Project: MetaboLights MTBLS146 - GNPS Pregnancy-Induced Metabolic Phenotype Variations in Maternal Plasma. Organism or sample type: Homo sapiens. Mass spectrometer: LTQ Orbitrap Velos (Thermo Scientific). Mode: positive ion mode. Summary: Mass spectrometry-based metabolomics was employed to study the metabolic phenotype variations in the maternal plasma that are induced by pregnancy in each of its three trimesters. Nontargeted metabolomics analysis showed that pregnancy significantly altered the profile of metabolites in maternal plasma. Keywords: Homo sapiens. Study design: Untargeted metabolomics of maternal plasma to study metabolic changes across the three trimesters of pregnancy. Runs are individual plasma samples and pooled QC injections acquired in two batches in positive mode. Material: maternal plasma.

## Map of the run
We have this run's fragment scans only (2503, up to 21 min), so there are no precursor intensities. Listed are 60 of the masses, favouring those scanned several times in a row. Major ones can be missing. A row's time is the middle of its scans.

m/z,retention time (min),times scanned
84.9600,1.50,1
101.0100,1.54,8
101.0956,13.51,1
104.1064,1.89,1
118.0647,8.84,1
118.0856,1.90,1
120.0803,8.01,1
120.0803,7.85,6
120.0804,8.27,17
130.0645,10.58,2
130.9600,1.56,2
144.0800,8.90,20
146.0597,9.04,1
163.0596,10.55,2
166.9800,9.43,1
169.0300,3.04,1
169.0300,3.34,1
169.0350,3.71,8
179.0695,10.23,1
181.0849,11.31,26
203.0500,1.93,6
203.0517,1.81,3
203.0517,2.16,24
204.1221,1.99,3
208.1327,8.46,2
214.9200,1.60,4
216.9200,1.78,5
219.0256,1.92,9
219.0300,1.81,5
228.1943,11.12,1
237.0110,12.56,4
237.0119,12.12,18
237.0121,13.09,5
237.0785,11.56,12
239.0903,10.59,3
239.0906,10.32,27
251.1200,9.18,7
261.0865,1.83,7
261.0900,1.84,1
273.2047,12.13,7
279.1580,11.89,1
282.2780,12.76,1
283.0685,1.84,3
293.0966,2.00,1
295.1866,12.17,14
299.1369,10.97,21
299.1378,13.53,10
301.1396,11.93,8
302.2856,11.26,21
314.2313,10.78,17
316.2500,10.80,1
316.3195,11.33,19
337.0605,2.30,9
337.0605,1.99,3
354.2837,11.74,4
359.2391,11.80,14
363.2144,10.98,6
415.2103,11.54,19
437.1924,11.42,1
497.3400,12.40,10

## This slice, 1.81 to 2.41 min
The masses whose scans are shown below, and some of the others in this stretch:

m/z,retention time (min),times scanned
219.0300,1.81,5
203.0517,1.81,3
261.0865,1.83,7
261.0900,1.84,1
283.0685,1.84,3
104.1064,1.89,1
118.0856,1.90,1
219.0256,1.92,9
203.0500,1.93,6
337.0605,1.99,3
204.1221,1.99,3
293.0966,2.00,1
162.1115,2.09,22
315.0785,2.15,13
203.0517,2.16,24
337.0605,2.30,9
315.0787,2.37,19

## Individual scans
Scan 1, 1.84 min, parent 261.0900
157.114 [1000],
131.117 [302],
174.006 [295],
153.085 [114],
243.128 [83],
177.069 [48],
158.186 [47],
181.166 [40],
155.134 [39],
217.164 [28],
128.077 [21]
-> Ion formula C8H18N2NaO4S+; adduct and structure open. This scan alone may not settle the call. Some main peaks are unassigned, so the spectrum may be mixed.

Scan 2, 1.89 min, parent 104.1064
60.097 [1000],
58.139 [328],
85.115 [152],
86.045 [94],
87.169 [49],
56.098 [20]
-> Ion formula C5H14NO+; adduct and structure open. This scan alone may not settle the call. Some main peaks are unassigned, so the spectrum may be mixed.

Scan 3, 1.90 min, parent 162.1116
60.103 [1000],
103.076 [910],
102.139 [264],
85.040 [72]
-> Best ion formula, uncertain: C7H16NO3+. This scan alone may not settle the call. Some main peaks are unassigned, so the spectrum may be mixed.

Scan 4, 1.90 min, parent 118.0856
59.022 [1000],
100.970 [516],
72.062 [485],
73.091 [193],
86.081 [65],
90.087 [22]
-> Best ion formula, uncertain: C5H12NO2+. Some main peaks are unassigned, so the spectrum may be mixed.

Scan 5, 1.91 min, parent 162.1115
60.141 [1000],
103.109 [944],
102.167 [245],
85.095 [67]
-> Best ion formula, uncertain: C7H16NO3+. This scan alone may not settle the call. Some main peaks are unassigned, so the spectrum may be mixed.

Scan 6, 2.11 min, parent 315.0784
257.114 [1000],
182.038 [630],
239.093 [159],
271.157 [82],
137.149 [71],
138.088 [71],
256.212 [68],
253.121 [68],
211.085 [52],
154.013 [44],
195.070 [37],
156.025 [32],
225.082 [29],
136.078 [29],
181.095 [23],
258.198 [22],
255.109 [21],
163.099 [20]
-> Best ion formula, uncertain: C10H16N2NaO8+. This scan alone may not settle the call. Some main peaks are unassigned, so the spectrum may be mixed.

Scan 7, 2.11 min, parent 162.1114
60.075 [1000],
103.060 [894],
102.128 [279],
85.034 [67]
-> Best ion formula, uncertain: C7H16NO3+. This scan alone may not settle the call. Some main peaks are unassigned, so the spectrum may be mixed.

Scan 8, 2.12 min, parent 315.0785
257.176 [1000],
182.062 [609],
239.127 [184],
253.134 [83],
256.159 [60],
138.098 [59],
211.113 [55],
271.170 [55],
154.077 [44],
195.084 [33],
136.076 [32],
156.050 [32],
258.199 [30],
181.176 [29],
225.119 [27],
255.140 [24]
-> Best ion formula, uncertain: C10H16N2NaO8+. This scan alone may not settle the call. Some main peaks are unassigned, so the spectrum may be mixed.

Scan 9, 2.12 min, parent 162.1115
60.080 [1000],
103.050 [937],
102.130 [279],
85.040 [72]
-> Best ion formula, uncertain: C7H16NO3+. This scan alone may not settle the call. Some main peaks are unassigned, so the spectrum may be mixed.

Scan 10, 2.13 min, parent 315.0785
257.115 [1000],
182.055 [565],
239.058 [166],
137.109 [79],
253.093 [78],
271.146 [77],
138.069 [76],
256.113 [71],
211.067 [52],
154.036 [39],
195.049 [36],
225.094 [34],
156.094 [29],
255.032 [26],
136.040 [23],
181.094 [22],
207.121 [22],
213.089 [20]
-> Best ion formula, uncertain: C10H16N2NaO8+. This scan alone may not settle the call. Some main peaks are unassigned, so the spectrum may be mixed.

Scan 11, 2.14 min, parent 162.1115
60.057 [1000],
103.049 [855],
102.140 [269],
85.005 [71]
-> Best ion formula, uncertain: C7H16NO3+. This scan alone may not settle the call. Some main peaks are unassigned, so the spectrum may be mixed.

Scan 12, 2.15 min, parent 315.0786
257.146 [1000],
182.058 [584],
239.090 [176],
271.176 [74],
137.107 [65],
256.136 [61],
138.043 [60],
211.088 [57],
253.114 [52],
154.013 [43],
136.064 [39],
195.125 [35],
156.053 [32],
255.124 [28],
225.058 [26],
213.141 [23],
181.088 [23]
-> Best ion formula, uncertain: C10H16N2NaO8+. This scan alone may not settle the call. Some main peaks are unassigned, so the spectrum may be mixed.

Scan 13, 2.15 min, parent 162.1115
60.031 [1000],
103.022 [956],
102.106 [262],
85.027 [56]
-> Best ion formula, uncertain: C7H16NO3+. This scan alone may not settle the call. Some main peaks are unassigned, so the spectrum may be mixed.

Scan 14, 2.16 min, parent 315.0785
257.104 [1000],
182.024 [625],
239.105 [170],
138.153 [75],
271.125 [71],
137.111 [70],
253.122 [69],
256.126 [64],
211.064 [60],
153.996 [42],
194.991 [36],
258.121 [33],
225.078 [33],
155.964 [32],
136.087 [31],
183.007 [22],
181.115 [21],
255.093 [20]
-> Best ion formula, uncertain: C10H16N2NaO8+. This scan alone may not settle the call. Some main peaks are unassigned, so the spectrum may be mixed.

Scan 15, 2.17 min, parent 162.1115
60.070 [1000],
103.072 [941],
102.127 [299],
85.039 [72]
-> Best ion formula, uncertain: C7H16NO3+. This scan alone may not settle the call. Some main peaks are unassigned, so the spectrum may be mixed.

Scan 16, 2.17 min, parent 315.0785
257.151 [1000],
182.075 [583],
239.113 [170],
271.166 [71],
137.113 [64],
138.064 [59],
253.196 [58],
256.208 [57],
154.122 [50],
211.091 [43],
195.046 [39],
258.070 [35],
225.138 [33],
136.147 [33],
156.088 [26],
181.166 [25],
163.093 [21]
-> Best ion formula, uncertain: C10H16N2NaO8+. This scan alone may not settle the call. Some main peaks are unassigned, so the spectrum may be mixed.

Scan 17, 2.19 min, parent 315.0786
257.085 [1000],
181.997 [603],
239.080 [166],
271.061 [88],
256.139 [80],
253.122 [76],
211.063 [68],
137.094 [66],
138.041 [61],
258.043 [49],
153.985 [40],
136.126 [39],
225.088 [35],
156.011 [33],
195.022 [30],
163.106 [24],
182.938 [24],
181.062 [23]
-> Likely EDTA, O=C(O)CN(CCN(CC(=O)O)CC(=O)O)CC(=O)O (C10H16N2O8, [M+Na]+). This scan alone may not settle the call.
Ranked candidates for C10H16N2O8 [M+Na]+: EDTA, O=C(O)CN(CCN(CC(=O)O)CC(=O)O)CC(=O)O 71%; not listed 29%

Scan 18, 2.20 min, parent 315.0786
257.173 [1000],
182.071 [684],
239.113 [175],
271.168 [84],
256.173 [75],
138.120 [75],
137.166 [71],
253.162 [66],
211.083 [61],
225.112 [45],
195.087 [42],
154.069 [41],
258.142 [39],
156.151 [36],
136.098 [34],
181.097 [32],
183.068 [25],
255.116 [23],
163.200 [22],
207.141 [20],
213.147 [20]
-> Best ion formula, uncertain: C10H16N2NaO8+. This scan alone may not settle the call. Some main peaks are unassigned, so the spectrum may be mixed.

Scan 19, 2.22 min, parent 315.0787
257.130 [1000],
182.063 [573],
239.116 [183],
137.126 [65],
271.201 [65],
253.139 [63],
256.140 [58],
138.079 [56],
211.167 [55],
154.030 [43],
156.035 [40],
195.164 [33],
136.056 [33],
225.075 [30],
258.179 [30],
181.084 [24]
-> Best ion formula, uncertain: C10H16N2NaO8+. This scan alone may not settle the call. Some main peaks are unassigned, so the spectrum may be mixed.

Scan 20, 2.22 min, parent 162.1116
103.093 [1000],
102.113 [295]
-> Best ion formula, uncertain: C7H16NO3+. This scan alone may not settle the call. Some main peaks are unassigned, so the spectrum may be mixed.

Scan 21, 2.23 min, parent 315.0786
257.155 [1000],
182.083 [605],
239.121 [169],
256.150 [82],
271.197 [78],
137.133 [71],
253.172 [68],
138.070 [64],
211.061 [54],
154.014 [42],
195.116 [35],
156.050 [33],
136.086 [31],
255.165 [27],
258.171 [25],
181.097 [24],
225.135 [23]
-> Best ion formula, uncertain: C10H16N2NaO8+. This scan alone may not settle the call. Some main peaks are unassigned, so the spectrum may be mixed.

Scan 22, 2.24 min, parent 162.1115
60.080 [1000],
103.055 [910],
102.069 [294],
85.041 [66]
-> Best ion formula, uncertain: C7H16NO3+. This scan alone may not settle the call. Some main peaks are unassigned, so the spectrum may be mixed.

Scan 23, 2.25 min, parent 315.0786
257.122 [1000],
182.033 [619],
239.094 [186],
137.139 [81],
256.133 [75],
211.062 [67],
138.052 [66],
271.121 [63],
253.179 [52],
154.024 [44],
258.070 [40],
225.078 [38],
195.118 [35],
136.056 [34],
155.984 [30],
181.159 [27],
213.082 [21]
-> Best ion formula, uncertain: C10H16N2NaO8+. This scan alone may not settle the call. Some main peaks are unassigned, so the spectrum may be mixed.

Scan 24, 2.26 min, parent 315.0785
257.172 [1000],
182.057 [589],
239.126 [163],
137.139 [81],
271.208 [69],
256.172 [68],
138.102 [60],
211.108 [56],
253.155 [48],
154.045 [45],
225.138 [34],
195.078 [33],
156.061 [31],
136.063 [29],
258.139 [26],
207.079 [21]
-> Best ion formula, uncertain: C10H16N2NaO8+. This scan alone may not settle the call. Some main peaks are unassigned, so the spectrum may be mixed.

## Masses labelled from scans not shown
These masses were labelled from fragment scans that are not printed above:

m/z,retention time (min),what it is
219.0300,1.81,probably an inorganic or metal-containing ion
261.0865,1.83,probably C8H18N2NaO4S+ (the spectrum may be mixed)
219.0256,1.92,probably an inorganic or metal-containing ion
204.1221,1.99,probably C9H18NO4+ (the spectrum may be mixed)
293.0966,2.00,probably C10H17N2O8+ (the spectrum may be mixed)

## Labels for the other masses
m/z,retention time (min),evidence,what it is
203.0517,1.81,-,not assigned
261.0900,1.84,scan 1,probably C8H18N2NaO4S+ (the spectrum may be mixed)
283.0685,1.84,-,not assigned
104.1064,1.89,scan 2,probably C5H14NO+ (the spectrum may be mixed)
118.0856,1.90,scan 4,tentatively C5H12NO2+ (the spectrum may be mixed)
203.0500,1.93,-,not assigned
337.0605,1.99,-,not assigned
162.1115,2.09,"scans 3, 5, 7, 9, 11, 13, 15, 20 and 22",tentatively C7H16NO3+ (the spectrum may be mixed)
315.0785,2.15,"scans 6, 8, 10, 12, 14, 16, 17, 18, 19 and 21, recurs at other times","likely EDTA, C10H16N2O8 [M+Na]+, usually a lab contaminant (perhaps background, or a peak's tail)"
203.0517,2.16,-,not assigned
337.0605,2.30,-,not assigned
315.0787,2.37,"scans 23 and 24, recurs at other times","tentatively C10H16N2NaO8+ (the spectrum may be mixed) (perhaps background, or a peak's tail)"